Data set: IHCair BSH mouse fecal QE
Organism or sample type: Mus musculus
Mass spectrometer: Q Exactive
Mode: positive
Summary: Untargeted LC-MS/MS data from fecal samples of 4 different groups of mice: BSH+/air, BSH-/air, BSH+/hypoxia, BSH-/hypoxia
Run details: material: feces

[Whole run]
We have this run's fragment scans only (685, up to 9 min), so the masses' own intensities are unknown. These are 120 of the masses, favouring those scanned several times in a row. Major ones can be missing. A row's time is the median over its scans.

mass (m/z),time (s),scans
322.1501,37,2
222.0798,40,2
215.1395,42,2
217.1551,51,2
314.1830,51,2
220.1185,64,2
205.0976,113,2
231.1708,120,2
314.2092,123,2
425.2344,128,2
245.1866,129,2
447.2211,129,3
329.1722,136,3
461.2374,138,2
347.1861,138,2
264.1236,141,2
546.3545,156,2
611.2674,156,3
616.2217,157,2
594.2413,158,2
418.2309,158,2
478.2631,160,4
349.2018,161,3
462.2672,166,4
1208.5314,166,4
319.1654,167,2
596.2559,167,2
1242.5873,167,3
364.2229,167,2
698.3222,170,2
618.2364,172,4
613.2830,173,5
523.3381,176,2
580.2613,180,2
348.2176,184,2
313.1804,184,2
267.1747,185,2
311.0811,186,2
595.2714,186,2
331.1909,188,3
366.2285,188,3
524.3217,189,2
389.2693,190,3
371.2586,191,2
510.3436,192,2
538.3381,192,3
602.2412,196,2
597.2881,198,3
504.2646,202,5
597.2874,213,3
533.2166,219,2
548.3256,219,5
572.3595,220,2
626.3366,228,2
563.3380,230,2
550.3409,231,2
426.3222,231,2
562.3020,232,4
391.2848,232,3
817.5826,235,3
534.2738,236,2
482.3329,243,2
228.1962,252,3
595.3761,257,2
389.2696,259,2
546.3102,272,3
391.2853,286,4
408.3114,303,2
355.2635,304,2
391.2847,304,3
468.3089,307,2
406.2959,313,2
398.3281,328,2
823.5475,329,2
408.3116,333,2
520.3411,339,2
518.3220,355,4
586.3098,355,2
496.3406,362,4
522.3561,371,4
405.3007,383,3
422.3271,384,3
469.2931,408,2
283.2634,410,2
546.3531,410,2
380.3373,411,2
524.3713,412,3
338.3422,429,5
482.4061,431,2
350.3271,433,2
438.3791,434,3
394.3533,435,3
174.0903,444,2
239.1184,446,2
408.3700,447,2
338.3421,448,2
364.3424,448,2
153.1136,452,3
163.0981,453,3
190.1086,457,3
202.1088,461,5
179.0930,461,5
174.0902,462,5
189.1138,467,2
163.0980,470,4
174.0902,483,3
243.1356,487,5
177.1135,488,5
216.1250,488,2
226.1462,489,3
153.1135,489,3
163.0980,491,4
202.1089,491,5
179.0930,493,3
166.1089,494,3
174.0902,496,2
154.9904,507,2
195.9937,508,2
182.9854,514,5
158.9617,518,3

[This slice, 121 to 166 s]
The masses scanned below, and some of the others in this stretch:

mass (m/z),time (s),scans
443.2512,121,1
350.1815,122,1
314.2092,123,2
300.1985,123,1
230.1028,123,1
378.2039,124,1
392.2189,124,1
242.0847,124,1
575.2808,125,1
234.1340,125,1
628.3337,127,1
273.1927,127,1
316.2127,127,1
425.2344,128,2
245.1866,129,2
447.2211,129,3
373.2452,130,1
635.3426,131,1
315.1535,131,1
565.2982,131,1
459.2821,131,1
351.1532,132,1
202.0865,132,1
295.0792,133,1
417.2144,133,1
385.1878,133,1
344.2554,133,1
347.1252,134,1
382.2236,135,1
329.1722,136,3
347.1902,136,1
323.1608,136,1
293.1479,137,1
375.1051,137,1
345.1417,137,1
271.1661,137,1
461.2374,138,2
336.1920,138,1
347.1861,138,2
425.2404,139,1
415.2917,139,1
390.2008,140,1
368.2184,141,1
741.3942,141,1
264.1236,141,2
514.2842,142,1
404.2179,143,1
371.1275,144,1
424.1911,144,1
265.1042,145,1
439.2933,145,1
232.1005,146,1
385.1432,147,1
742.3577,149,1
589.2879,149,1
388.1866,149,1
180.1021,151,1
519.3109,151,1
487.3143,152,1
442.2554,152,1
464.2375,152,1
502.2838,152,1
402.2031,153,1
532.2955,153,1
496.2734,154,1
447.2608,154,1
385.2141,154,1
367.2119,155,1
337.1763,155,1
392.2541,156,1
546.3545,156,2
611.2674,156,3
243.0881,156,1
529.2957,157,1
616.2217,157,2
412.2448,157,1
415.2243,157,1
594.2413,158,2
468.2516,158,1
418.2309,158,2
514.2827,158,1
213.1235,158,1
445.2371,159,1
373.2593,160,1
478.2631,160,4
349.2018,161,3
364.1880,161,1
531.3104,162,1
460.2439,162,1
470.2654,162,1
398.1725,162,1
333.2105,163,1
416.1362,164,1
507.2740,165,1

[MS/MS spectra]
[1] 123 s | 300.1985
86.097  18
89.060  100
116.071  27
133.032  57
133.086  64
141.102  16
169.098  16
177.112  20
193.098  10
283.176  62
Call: Small ions: 116.071 C5H10NO2+, 89.060 C4H9O2+, 86.097 C5H12N+. Commonly read as 89.060 (polyethylene glycol unit), 86.097 (leucine or isoleucine immonium), though other structures fit. No formula scored well. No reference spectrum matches.

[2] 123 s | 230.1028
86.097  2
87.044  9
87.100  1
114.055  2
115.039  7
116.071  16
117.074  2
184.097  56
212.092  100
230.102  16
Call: [M+H]+ of C10H15NO5, probably 1-(4-carboxybutanoyl)pyrrolidine-2-carboxylic acid, O=C(O)CCCC(=O)N1CCCC1C(=O)O. (p = 0.72). Class: Carboxylic acids and derivatives.
Peak formulas, by exact mass: 87.044 C4H7O2+ (loss of C6H9NO3); 115.039 C5H7O3+ (loss of C5H9NO2); 116.071 C5H10NO2+ (loss of C5H6O3); 184.097 C9H14NO3+ (loss of CH2O2); 212.092 C10H14NO4+ (loss of H2O); 230.102 C10H16NO5+ precursor
Chance of each structure for C10H15NO5 [M+H]+: 1-(4-carboxybutanoyl)pyrrolidine-2-carboxylic acid, O=C(O)CCCC(=O)N1CCCC1C(=O)O (0.72); 1-[(3R)-3-carboxybutanoyl]pyrrolidine-2-carboxylic acid, CC(CC(=O)N1CCCC1C(=O)O)C(=O)O (0.03); none of these (0.25)

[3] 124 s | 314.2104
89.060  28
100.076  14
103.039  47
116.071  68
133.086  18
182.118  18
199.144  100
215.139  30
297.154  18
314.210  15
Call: Small ions: 116.071 C5H10NO2+, 103.039 C4H7O3+, 100.076 C5H10NO+, 89.060 C4H9O2+. Commonly read as 89.060 (polyethylene glycol unit), though other structures fit. No formula scored well. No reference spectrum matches.

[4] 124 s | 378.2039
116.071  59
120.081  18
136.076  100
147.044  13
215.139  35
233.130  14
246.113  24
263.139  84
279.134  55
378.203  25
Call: Tentatively Val-Tyr-Pro, CC(C)C(N)C(=O)NC(Cc1ccc(O)cc1)C(=O)N1CCCC1C(=O)O or a related isomer (C19H27N3O5, [M+H]+). (p = 0.52). Class: Carboxylic acids and derivatives.
Peak formulas, by exact mass: 116.071 C5H10NO2+; 120.081 C8H10N+; 136.076 C8H10NO+; 147.044 C9H7O2+; 215.139 C10H19N2O3+ (loss of C9H9NO2); 233.130 C13H17N2O2+ (loss of C6H11NO3); 246.113 C14H16NO3+ (loss of C5H12N2O2); 263.139 C14H19N2O3+ (loss of C5H9NO2); 279.134 C14H19N2O4+ (loss of C5H9NO); 378.203 C19H28N3O5+ precursor
Chance of each structure for C19H27N3O5 [M+H]+: Val-Tyr-Pro, CC(C)C(N)C(=O)NC(Cc1ccc(O)cc1)C(=O)N1CCCC1C(=O)O (0.13); NCCCCC(=O)NC(Cc1ccc(O)cc1)C(=O)N1CCCC1C(=O)O (in silico) (0.11); Tyr-Val-Pro, CC(C)C(NC(=O)C(N)Cc1ccc(O)cc1)C(=O)N1CCCC1C(=O)O (0.07); none of these (0.69)

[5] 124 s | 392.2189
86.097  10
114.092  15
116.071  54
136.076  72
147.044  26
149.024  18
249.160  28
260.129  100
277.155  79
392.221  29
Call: Tentatively Leu-Tyr-Pro, CC(C)CC(N)C(=O)NC(Cc1ccc(O)cc1)C(=O)N1CCCC1C(=O)O or a related isomer (C20H29N3O5, [M+H]+). (p = 0.51). Class: Carboxylic acids and derivatives.
Peak formulas, by exact mass: 86.097 C5H12N+; 114.092 C6H12NO+; 116.071 C5H10NO2+; 136.076 C8H10NO+; 147.044 C9H7O2+; 149.024 C8H5O3+; 249.160 C14H21N2O2+ (loss of C6H9NO3); 260.129 C15H18NO3+ (loss of C5H12N2O2); 277.155 C15H21N2O3+ (loss of C5H9NO2); 392.221 C20H30N3O5+ precursor
Chance of each structure for C20H29N3O5 [M+H]+: Leu-Tyr-Pro, CC(C)CC(N)C(=O)NC(Cc1ccc(O)cc1)C(=O)N1CCCC1C(=O)O (0.08); Ile-Tyr-Pro, CCC(C)C(N)C(=O)NC(Cc1ccc(O)cc1)C(=O)N1CCCC1C(=O)O (0.05); Tyr-Ile-Pro, CCC(C)C(NC(=O)C(N)Cc1ccc(O)cc1)C(=O)N1CCCC1C(=O)O (0.04); Tyr-Leu-Pro, CC(C)CC(NC(=O)C(N)Cc1ccc(O)cc1)C(=O)N1CCCC1C(=O)O (0.04); NCCCCCC(=O)NC(Cc1ccc(O)cc1)C(=O)N1CCCC1C(=O)O (in silico) (0.03); none of these (0.76)

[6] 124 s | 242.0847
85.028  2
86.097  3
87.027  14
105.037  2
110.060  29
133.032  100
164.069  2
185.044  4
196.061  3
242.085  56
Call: Likely formula C11H15NO3S ([M+H]+, ion C11H16NO3S+). (p = 0.79).
Peak formulas, by exact mass: 87.027 C4H7S+ (loss of C7H9NO3); 110.060 C6H8NO+ (loss of C5H8O2S); 133.032 C5H9O2S+ (loss of C6H7NO); 242.085 C11H16NO3S+ precursor
Chance of each structure for C11H15NO3S [M+H]+: CSCCC(Nc1ccc(O)cc1)C(=O)O (in silico) (0.19); none of these (0.81)

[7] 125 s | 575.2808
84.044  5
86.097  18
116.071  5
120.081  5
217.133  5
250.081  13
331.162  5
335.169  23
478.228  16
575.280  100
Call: Tentatively NC(=O)CCC(NC(=O)C1CCCN1C(=O)C1CCCN1C(=O)C(N)Cc1ccccc1)C(=O)NC(CO)C(=O)O or a related isomer (C27H38N6O8, [M+H]+). A better scan would help confirm this. (p = 0.60).
Peak formulas, by exact mass: 84.044 C4H6NO+; 86.097 C5H12N+; 116.071 C5H10NO2+; 120.081 C8H10N+; 217.133 C13H17N2O+; 250.081 C9H10N6O3+•; 331.162 C13H23N4O6+; 335.169 C15H27O8+; 575.280 C27H39N6O8+ precursor

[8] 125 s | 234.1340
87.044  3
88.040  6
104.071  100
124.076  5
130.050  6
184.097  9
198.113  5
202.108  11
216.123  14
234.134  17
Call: Tentatively Methyl pantothenate, COC(=O)CCNC(=O)C(O)C(C)(C)CO (C10H19NO5, [M+H]+). (p = 0.65). Class: Carboxylic acids and derivatives.
Peak formulas, by exact mass: 88.040 C3H6NO2+ (loss of C7H14O3); 104.071 C4H10NO2+ (loss of C6H10O3); 124.076 C7H10NO+; 130.050 C5H8NO3+ (loss of C5H12O2); 184.097 C9H14NO3+; 198.113 C10H16NO3+ (loss of 2 H2O); 202.108 C9H16NO4+ (loss of CH4O); 216.123 C10H18NO4+ (loss of H2O); 234.134 C10H20NO5+ precursor
Chance of each structure for C10H19NO5 [M+H]+: Methyl pantothenate, COC(=O)CCNC(=O)C(O)C(C)(C)CO (0.65); none of these (0.35)

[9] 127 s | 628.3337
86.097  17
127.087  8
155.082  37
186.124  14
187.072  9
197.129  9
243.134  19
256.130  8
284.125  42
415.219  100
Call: Likely formula C27H45N7O10 ([M+H]+, ion C27H46N7O10+). (p = 0.89).
Peak formulas, by exact mass: 86.097 C5H12N+; 127.087 C6H11N2O+; 155.082 C7H11N2O2+; 186.124 C8H16N3O2+; 197.129 C10H17N2O2+; 243.134 C11H19N2O4+; 256.130 C11H18N3O4+; 415.219 C18H31N4O7+

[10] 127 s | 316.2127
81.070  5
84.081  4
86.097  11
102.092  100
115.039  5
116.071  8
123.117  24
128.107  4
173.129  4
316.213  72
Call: Likely formula C16H29NO5 ([M+H]+, ion C16H30NO5+). A better scan would help confirm this. (p = 0.83).
Peak formulas, by exact mass: 81.070 C6H9+; 86.097 C5H12N+; 102.092 C5H12NO+; 115.039 C5H7O3+; 116.071 C5H10NO2+; 123.117 C9H15+ (loss of C7H15NO5); 128.107 C7H14NO+ (loss of C9H16O4); 316.213 C16H30NO5+ precursor
Chance of each structure for C16H29NO5 [M+H]+: COC(=O)CCC(=O)OCCN1C(C)(C)CC(O)CC1(C)C (0.09); CC1(C)CC(OC(=O)CCCC(=O)O)CC(C)(C)N1CCO (in silico) (0.03); none of these (0.88)

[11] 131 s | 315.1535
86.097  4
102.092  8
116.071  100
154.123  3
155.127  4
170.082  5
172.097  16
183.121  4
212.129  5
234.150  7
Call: Small ions: 172.097 C8H14NO3+, 116.071 C5H10NO2+, 102.092 C5H12NO+. No formula scored well. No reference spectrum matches.

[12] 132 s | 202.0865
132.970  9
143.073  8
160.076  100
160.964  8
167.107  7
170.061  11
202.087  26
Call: Tentative composition C12H12NO2+. (p = 0.50).
Peak formulas, by exact mass: 160.076 C10H10NO+ (loss of C2H2O); 170.061 C11H8NO+ (loss of CH4O); 202.087 C12H12NO2+ precursor

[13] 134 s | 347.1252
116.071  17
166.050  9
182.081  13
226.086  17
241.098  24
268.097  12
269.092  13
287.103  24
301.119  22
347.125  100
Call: Likely formula C17H18N2O6 ([M+H]+, ion C17H19N2O6+). (p = 0.79).
Peak formulas, by exact mass: 116.071 C5H10NO2+; 166.050 C8H8NO3+ (loss of C9H11NO3); 182.081 C9H12NO3+ (loss of C8H7NO3); 226.086 C14H12NO2+ (loss of C3H7NO4); 241.098 C14H13N2O2+ (loss of C3H6O4); 268.097 C16H14NO3+ (loss of CH5NO3); 269.092 C15H13N2O3+ (loss of C2H6O3); 287.103 C15H15N2O4+ (loss of C2H4O2); 301.119 C16H17N2O4+ (loss of CH2O2); 347.125 C17H19N2O6+ precursor

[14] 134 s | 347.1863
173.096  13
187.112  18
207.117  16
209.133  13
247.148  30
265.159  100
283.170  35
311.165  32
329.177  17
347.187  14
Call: Tentative composition C20H27O5+. (p = 0.88).
Peak formulas, by exact mass: 173.096 C12H13O+ (loss of C8H14O4); 187.112 C13H15O+ (loss of C7H12O4); 209.133 C16H17+ (loss of C4H10O5); 247.148 C19H19+; 265.159 C19H21O+; 283.170 C19H23O2+ (loss of CH2O2 + H2O); 311.165 C20H23O3+ (loss of 2 H2O); 329.177 C20H25O4+ (loss of H2O); 347.187 C20H27O5+ precursor

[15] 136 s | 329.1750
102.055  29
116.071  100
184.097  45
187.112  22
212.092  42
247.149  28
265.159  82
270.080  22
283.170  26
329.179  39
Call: Composition C20H25O4+; not identified further. A better scan would help confirm this. Some main peaks are unassigned, so the spectrum may be mixed.

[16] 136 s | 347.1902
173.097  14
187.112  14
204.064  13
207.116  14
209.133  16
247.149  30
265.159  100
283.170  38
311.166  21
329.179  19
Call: Precursor loses H2O to 329.179. Candidate ion formulas, none certain: C19H28N2O2P+ 0.45. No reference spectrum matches.

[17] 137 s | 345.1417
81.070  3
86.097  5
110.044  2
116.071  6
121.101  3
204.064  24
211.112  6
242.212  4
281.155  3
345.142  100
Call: Small ions: 121.101 C9H13+, 116.071 C5H10NO2+, 86.097 C5H12N+, 81.070 C6H9+. Commonly read as 86.097 (leucine or isoleucine immonium), though other structures fit. No formula scored well. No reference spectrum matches.

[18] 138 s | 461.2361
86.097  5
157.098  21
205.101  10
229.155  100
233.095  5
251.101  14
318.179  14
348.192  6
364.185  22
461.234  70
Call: Small ions: 157.098 C7H13N2O2+. Candidate ion formulas, none certain: C18H33N6O8+ 0.30. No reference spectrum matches.

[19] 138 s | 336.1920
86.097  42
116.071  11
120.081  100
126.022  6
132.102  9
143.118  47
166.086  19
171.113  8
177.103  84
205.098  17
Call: Tentatively Gly-Leu-Phe, CC(C)CC(NC(=O)CN)C(=O)NC(Cc1ccccc1)C(=O)O or a related isomer (C17H25N3O4, [M+H]+). (p = 0.51).
Peak formulas, by exact mass: 86.097 C5H12N+; 116.071 C5H10NO2+; 120.081 C8H10N+; 132.102 C6H14NO2+; 143.118 C7H15N2O+ (loss of C10H11NO3); 166.086 C9H12NO2+ (loss of C8H14N2O2); 171.113 C8H15N2O2+ (loss of C9H11NO2); 177.103 C10H13N2O+ (loss of C7H13NO3); 205.098 C11H13N2O2+ (loss of C6H13NO2)
Chance of each structure for C17H25N3O4 [M+H]+: Gly-Leu-Phe, CC(C)CC(NC(=O)CN)C(=O)NC(Cc1ccccc1)C(=O)O (0.29); Gly-Phe-Leu, CC(C)CC(NC(=O)C(Cc1ccccc1)NC(=O)CN)C(=O)O (0.05); Gly-Phe-Ile, CCC(C)C(NC(=O)C(Cc1ccccc1)NC(=O)CN)C(=O)O (0.05); Gly-Ile-Phe, CCC(C)C(NC(=O)CN)C(=O)NC(Cc1ccccc1)C(=O)O (0.05); none of these (0.56)

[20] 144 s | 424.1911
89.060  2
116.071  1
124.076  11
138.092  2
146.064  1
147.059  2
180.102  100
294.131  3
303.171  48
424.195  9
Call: Candidate ion formulas, none certain: C20H30N3O5S+ 0.58. The first would be C20H29N3O5S as [M+H]+. Under C20H30N3O5S+: assigned product ions: 303.171 C17H23N2O3+, 180.102 C10H14NO2+, 124.076 C7H10NO+. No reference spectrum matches.

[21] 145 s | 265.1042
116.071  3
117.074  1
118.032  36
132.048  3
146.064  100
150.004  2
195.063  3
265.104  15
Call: Tentative composition C10H21N2O2S2+. (p = 0.66).
Peak formulas, by exact mass: 118.032 C4H8NOS+ (loss of C6H13NOS); 146.064 C6H12NOS+ (loss of C4H9NOS); 265.104 C10H21N2O2S2+ precursor
Chance of each structure for C10H20N2O2S2 [M+H]+: N-[2-(2-acetamidoethyldisulfanyl)ethyl]-2-methylpropanamide, CC(=O)NCCSSCCNC(=O)C(C)C (0.45); none of these (0.55)

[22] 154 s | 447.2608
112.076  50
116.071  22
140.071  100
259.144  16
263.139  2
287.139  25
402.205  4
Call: Composition C23H35N4O5+; not identified further. May be an in-source fragment. (p = 0.92).
Peak formulas, by exact mass: 112.076 C6H10NO+; 116.071 C5H10NO2+; 140.071 C7H10NO2+; 259.144 C15H19N2O2+ (loss of C8H16N2O3); 287.139 C16H19N2O3+ (loss of C7H16N2O2)

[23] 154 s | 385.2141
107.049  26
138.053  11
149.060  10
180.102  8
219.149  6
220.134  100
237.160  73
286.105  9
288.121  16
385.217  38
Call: Composition C22H29N2O4+; not identified further. (p = 0.98).
Peak formulas, by exact mass: 107.049 C7H7O+; 149.060 C9H9O2+; 180.102 C10H14NO2+; 219.149 C13H19N2O+ (loss of C9H10O3); 220.134 C13H18NO2+ (loss of C9H11NO2); 237.160 C13H21N2O2+ (loss of C9H8O2); 385.217 C22H29N2O4+ precursor

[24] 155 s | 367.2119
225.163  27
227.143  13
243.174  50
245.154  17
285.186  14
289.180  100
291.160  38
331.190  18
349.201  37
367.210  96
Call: Composition C20H31O6+; not identified further. (p = 0.99).
Peak formulas, by exact mass: 225.163 C17H21+; 243.174 C17H23O+ (loss of C3H8O5); 245.154 C16H21O2+ (loss of C4H10O4); 285.186 C19H25O2+; 289.180 C18H25O3+ (loss of C2H6O3); 291.160 C17H23O4+ (loss of C3H8O2); 331.190 C20H27O4+ (loss of 2 H2O); 349.201 C20H29O5+ (loss of H2O); 367.210 C20H31O6+ precursor

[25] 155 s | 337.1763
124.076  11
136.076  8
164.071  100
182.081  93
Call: Composition C17H25N2O5+; not identified further. This ion alone may not settle the call. (p = 0.94).
Peak formulas, by exact mass: 124.076 C7H10NO+; 136.076 C8H10NO+; 164.071 C9H10NO2+ (loss of C8H15NO3); 182.081 C9H12NO3+ (loss of C8H13NO2)

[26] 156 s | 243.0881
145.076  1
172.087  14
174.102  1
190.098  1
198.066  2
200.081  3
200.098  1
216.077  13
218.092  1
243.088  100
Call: [M+H]+ of lumichrome (C12H10N4O2); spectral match. n1c2cc(C)c(C)cc2nc2c(O)nc(O)nc12. Compound class: Organoheterocyclic compounds > Pteridines and derivatives.
Peak formulas, by exact mass: 172.087 C10H10N3+ (loss of C2HNO2); 198.066 C11H8N3O+ (loss of CH3NO); 216.077 C11H10N3O2+ (loss of HCN); 243.088 C12H11N4O2+ precursor

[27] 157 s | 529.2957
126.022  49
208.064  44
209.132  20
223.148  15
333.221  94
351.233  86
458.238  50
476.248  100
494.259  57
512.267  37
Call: Likely formula C26H41NO7S ([M+NH4]+, ion C26H45N2O7S+). (p = 0.95). Class: Steroids and steroid derivatives.
Peak formulas, by exact mass: 126.022 C2H8NO3S+; 208.064 C7H14NO4S+; 458.238 C26H36NO4S+; 476.248 C26H38NO5S+ (loss of 2 H2O + NH3); 494.259 C26H40NO6S+ (loss of H2O + NH3); 512.267 C26H42NO7S+ (loss of NH3)
Chance of each structure for C26H41NO7S [M+NH4]+: CC(CCC(=O)NCCS(=O)(=O)O)C1CCC2C3C(=O)CC4CC(=O)CCC4(C)C3CC(O)C12C (in silico) (0.13); none of these (0.87)

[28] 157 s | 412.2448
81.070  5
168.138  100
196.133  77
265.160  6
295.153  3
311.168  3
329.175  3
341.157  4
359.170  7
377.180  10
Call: Candidate ion formulas, none certain: C20H34N3O6+ 0.83. The first would be C20H33N3O6 as [M+H]+. Under C20H34N3O6+: peaks explained: 265.160 C19H21O+, 196.133 C11H18NO2+, 168.138 C10H18NO+, 81.070 C6H9+. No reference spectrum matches.

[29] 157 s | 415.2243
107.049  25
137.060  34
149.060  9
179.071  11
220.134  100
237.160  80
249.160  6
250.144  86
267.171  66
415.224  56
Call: Likely formula C23H30N2O5 ([M+H]+, ion C23H31N2O5+). (p = 1.00). Class: Phenols.
Peak formulas, by exact mass: 107.049 C7H7O+; 137.060 C8H9O2+; 149.060 C9H9O2+; 179.071 C10H11O3+; 220.134 C13H18NO2+ (loss of C10H13NO3); 237.160 C13H21N2O2+ (loss of C10H10O3); 249.160 C14H21N2O2+ (loss of C9H10O3); 250.144 C14H20NO3+ (loss of C9H11NO2); 267.171 C14H23N2O3+ (loss of C9H8O2); 415.224 C23H31N2O5+ precursor
Chance of each structure for C23H30N2O5 [M+H]+: COc1cc(CCC(=O)NCCCCNC(=O)CCc2ccc(O)cc2)ccc1O (in silico) (0.20); none of these (0.80)

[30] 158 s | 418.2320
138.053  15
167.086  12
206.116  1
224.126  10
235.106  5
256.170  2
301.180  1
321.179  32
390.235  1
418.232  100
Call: Likely formula C20H33N3O5 ([M+Na]+, ion C20H33N3NaO5+). (p = 0.98). Class: Polypeptides.
Peak formulas, by exact mass: 138.053 C5H9NNaO2+; 167.086 C13H11+; 224.126 C10H19NNaO3+ (loss of C10H14N2O2); 235.106 C10H16N2NaO3+ (loss of C10H17NO2); 256.170 C17H22NO+; 321.179 C15H26N2NaO4+ (loss of C5H7NO); 418.232 C20H33N3NaO5+ precursor
Chance of each structure for C20H33N3O5 [M+Na]+: CCCC(=O)NC(C(=O)N1CCCC1C(=O)N1CCCC1C(=O)O)C(C)CC (in silico) (0.14); CCC(C)C(=O)NC(C(=O)N1CCCC1C(=O)N1CCCC1C(=O)O)C(C)C (in silico) (0.04); CCC(C)C(NC(=O)C(C)C)C(=O)N1CCCC1C(=O)N1CCCC1C(=O)O (in silico) (0.03); none of these (0.79)

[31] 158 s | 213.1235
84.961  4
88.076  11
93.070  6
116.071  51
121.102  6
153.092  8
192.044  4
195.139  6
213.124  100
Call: Likely formula C10H16N2O3 ([M+H]+, ion C10H17N2O3+). (p = 0.74). Class: Carboxylic acids and derivatives.
Peak formulas, by exact mass: 88.076 C4H10NO+ (loss of C6H7NO2); 93.070 C7H9+ (loss of C3H8N2O3); 116.071 C5H10NO2+ (loss of C5H7NO); 121.102 C9H13+ (loss of CH4N2O3); 153.092 C9H13O2+ (loss of CH4N2O); 213.124 C10H17N2O3+ precursor

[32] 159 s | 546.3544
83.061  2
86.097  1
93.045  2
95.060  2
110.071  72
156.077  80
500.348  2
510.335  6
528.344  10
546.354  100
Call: Likely formula C30H47N3O6 ([M+H]+, ion C30H48N3O6+). (p = 1.00). Class: Steroids and steroid derivatives.
Peak formulas, by exact mass: 110.071 C5H8N3+; 156.077 C6H10N3O2+; 510.335 C30H44N3O4+ (loss of 2 H2O); 528.344 C30H46N3O5+ (loss of H2O); 546.354 C30H48N3O6+ precursor
Chance of each structure for C30H47N3O6 [M+H]+: His-CA, CC(CCC(=O)NC(Cc1cnc[nH]1)C(=O)O)C1CCC2C3C(O)CC4CC(O)CCC4(C)C3CC(O)C12C (0.14); His-bMCA, CC(CCC(=O)NC(Cc1cnc[nH]1)C(=O)O)C1CCC2C3C(O)C(O)C4CC(O)CCC4(C)C3CCC12C (in silico) (0.08); none of these (0.78)

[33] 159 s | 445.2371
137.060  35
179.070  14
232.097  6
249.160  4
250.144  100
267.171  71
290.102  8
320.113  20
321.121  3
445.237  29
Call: Candidate ion formulas, none certain: C21H37N2O6S+ 0.34; C24H34ClN4O2+ 0.15. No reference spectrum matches.

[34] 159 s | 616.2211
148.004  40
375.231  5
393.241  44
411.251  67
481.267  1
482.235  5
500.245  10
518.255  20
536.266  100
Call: Likely formula C26H43NO10S2 ([M+Na]+, ion C26H43NNaO10S2+). (p = 0.95). Class: Steroids and steroid derivatives.
Peak formulas, by exact mass: 411.251 C24H36NaO4+; 482.235 C22H37NNaO9+ (loss of C4H6OS2); 518.255 C26H41NNaO6S+ (loss of H2O4S); 536.266 C26H43NNaO7S+ (loss of SO3)
Chance of each structure for C26H43NO10S2 [M+Na]+: CC(CCC(=O)NCCS(=O)(=O)O)C1CCC2C3C(=O)CC4CC(OS(=O)(=O)O)CCC4(C)C3CC(O)C12C (in silico) (0.07); CC(CCC(=O)NCCS(=O)(=O)O)C1CCC2C3C(OS(=O)(=O)O)CC4CC(=O)CCC4(C)C3CC(O)C12C (in silico) (0.04); none of these (0.89)

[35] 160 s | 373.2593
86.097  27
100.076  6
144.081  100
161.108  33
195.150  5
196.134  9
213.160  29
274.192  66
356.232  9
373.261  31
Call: Likely formula C21H32N4O2 ([M+H]+, ion C21H33N4O2+). (p = 0.95). Class: Carboxylic acids and derivatives.
Peak formulas, by exact mass: 86.097 C5H12N+; 100.076 C5H10NO+; 144.081 C10H10N+; 161.108 C10H13N2+; 196.134 C11H18NO2+ (loss of C10H15N3); 213.160 C11H21N2O2+ (loss of C10H12N2); 274.192 C16H24N3O+ (loss of C5H9NO); 356.232 C21H30N3O2+ (loss of NH3); 373.261 C21H33N4O2+ precursor

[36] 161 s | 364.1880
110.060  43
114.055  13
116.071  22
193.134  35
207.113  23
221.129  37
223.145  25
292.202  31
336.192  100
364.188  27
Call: Composition C18H26N3O5+; not identified further. (p = 0.92).
Peak formulas, by exact mass: 110.060 C6H8NO+; 114.055 C5H8NO2+; 116.071 C5H10NO2+; 193.134 C11H17N2O+ (loss of C7H9NO4); 207.113 C11H15N2O2+ (loss of C7H11NO3); 221.129 C12H17N2O2+ (loss of C6H9NO3); 223.145 C12H19N2O2+ (loss of C6H7NO3); 292.202 C16H26N3O2+ (loss of C2O3); 336.192 C17H26N3O4+ (loss of CO); 364.188 C18H26N3O5+ precursor

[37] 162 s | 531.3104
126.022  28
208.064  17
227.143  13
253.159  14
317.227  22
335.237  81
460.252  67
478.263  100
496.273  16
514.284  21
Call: Likely formula C26H43NO7S ([M+NH4]+, ion C26H47N2O7S+). (p = 0.98). Class: Steroids and steroid derivatives.
Peak formulas, by exact mass: 126.022 C2H8NO3S+; 208.064 C7H14NO4S+; 227.143 C16H19O+; 460.252 C26H38NO4S+; 478.263 C26H40NO5S+ (loss of 2 H2O + NH3); 496.273 C26H42NO6S+ (loss of H2O + NH3); 514.284 C26H44NO7S+ (loss of NH3)
Chance of each structure for C26H43NO7S [M+NH4]+: 7-oxo-taurodeoxycholate, CC(CCC(=O)NCCS(=O)(=O)O)C1CCC2C3C(=O)CC4CC(O)CCC4(C)C3CC(O)C12C (0.44); none of these (0.56)

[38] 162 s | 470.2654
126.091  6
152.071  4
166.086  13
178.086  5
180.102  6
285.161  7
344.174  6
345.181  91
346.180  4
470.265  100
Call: Candidate ion formulas, none certain: C26H36N3O5+ 0.57. Under C26H36N3O5+: assigned ions: 346.180 C23H24NO2+, 345.181 C19H25N2O4+, 285.161 C17H21N2O2+, 180.102 C10H14NO2+, 178.086 C10H12NO2+, 166.086 C9H12NO2+, 152.071 C8H10NO2+, 126.091 C7H12NO+. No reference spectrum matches.

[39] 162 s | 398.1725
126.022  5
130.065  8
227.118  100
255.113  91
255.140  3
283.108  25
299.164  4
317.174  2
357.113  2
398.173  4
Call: Likely formula C21H23N3O5 ([M+H]+, ion C21H24N3O5+). (p = 0.95). Class: Carboxylic acids and derivatives.
Peak formulas, by exact mass: 130.065 C9H8N+; 227.118 C14H15N2O+ (loss of C7H9NO4); 255.113 C15H15N2O2+ (loss of C6H9NO3); 283.108 C16H15N2O3+ (loss of C5H9NO2); 398.173 C21H24N3O5+ precursor

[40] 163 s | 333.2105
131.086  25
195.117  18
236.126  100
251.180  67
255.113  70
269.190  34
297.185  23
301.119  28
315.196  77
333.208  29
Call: Small ions: 131.086 C10H11+. No formula scored well. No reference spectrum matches.

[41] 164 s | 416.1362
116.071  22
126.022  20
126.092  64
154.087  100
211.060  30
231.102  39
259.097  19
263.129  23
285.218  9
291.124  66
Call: Small ions: 154.087 C8H12NO2+, 126.092 C7H12NO+, 116.071 C5H10NO2+. Candidate ion formulas, none certain: C18H26NO8S+ 0.19. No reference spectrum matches.

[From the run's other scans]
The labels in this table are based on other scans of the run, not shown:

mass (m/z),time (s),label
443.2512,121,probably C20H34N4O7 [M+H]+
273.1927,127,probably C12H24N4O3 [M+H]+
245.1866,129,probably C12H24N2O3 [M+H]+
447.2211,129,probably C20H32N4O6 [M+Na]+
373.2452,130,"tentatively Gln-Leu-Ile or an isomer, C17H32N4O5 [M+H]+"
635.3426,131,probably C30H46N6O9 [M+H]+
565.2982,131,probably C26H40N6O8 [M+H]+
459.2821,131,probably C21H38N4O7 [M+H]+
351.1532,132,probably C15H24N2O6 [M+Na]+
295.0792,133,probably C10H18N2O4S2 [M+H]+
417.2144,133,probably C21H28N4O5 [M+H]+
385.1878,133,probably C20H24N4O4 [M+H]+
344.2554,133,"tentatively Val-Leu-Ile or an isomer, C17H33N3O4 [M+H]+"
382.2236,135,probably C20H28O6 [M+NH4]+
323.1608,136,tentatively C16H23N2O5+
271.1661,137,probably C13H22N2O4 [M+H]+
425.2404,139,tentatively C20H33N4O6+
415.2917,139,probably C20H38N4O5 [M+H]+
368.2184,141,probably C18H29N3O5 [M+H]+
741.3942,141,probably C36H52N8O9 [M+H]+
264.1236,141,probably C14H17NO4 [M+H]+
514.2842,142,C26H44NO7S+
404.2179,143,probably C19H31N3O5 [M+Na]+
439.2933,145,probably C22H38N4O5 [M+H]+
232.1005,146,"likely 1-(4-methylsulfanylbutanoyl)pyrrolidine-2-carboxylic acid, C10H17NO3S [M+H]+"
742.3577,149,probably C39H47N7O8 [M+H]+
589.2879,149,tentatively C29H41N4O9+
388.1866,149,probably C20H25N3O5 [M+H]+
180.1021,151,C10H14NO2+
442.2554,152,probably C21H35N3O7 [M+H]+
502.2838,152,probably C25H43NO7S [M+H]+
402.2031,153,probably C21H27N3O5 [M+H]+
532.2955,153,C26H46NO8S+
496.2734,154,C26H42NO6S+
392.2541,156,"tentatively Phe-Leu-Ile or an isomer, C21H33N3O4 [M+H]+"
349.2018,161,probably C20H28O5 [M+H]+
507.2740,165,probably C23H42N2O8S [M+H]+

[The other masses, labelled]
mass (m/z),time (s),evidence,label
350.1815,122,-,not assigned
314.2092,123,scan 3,not assigned
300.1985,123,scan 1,not assigned
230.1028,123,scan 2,"likely 1-(4-carboxybutanoyl)pyrrolidine-2-carboxylic acid, C10H15NO5 [M+H]+"
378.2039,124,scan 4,"tentatively Val-Tyr-Pro or an isomer, C19H27N3O5 [M+H]+"
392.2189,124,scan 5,"tentatively Leu-Tyr-Pro or an isomer, C20H29N3O5 [M+H]+"
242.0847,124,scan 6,probably C11H15NO3S [M+H]+
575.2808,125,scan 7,"tentatively NC(=O)CCC(NC(=O)C1CCCN1C(=O)C1CCCN1C(=O)C(N)Cc1ccccc1)C(=O)NC(CO)C(=O)O or an isomer, C27H38N6O8 [M+H]+"
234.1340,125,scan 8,"tentatively Methyl pantothenate, C10H19NO5 [M+H]+"
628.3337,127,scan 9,probably C27H45N7O10 [M+H]+
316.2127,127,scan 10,probably C16H29NO5 [M+H]+
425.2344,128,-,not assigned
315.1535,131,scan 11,not assigned
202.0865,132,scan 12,tentatively C12H12NO2+
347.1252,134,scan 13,probably C17H18N2O6 [M+H]+
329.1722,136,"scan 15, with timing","probably C20H25O4+ (the spectrum may be mixed), though it may just be [M+H]+ of the molecule that gives 351.1532 (C15H24N2O6)"
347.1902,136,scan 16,not assigned
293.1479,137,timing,probably [M+Na]+ of the molecule that gives 271.1661 (C13H22N2O4)
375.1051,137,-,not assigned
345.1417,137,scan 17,not assigned
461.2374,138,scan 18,not assigned
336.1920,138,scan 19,"tentatively Gly-Leu-Phe or an isomer, C17H25N3O4 [M+H]+"
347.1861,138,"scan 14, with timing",probably [M+H-H2O]+ of the molecule that gives 382.2236 (C20H28O6)
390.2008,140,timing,probably [M+Na]+ of the molecule that gives 368.2184 (C18H29N3O5)
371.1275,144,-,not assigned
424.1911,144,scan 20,not assigned
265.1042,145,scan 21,tentatively C10H21N2O2S2+
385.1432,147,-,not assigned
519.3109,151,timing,probably [M+NH4]+ of the molecule that gives 502.2838 (C25H43NO7S)
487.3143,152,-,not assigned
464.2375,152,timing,probably [M+Na]+ of the molecule that gives 442.2554 (C21H35N3O7)
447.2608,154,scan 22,probably C23H35N4O5+
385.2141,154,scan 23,C22H29N2O4+
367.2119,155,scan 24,C20H31O6+
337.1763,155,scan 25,probably C17H25N2O5+
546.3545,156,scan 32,probably C30H47N3O6 [M+H]+
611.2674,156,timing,probably [M+NH4]+ of the molecule that gives 616.2217 (C26H43NO10S2)
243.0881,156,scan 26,"putatively lumichrome, C12H10N4O2 [M+H]+"
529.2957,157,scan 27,probably C26H41NO7S [M+NH4]+
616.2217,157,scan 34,probably C26H43NO10S2 [M+Na]+
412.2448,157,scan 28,not assigned
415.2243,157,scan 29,probably C23H30N2O5 [M+H]+
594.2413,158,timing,probably [M+H]+ of the molecule that gives 616.2217 (C26H43NO10S2)
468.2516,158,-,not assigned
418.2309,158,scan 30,probably C20H33N3O5 [M+Na]+
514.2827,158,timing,probably [M+H]+ of the molecule that gives 531.3104 (C26H43NO7S)
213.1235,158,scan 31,probably C10H16N2O3 [M+H]+
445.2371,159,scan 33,not assigned
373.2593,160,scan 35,probably C21H32N4O2 [M+H]+
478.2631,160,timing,probably [M+H-2H2O]+ of the molecule that gives 531.3104 (C26H43NO7S)
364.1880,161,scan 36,C18H26N3O5+
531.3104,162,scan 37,probably C26H43NO7S [M+NH4]+
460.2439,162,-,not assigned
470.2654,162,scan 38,not assigned
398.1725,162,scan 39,probably C21H23N3O5 [M+H]+
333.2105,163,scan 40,not assigned
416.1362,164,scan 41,not assigned

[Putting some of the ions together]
- At 135 s, 2 masses probably come from one molecule, C20H28O6: 382.2236 [M+NH4]+ and 347.1861 [M+H-H2O]+.
- At 137 s, 2 masses probably come from one molecule, C13H22N2O4: 271.1661 [M+H]+ and 293.1479 [M+Na]+.
- At 141 s, 2 masses probably come from one molecule, C18H29N3O5: 368.2184 [M+H]+ and 390.2008 [M+Na]+.
- At 152 s, 2 masses probably come from one molecule, C21H35N3O7: 442.2554 [M+H]+ and 464.2375 [M+Na]+.
- At 152 s, 2 masses probably come from one molecule, C25H43NO7S: 502.2838 [M+H]+ and 519.3109 [M+NH4]+.
- At 157 s, 3 masses probably come from one molecule, C26H43NO10S2: 616.2217 [M+Na]+, 594.2413 [M+H]+ and 611.2674 [M+NH4]+.
- At 162 s, 3 masses probably come from one molecule, C26H43NO7S: 531.3104 [M+NH4]+, 514.2827 [M+H]+ and 478.2631 [M+H-2H2O]+.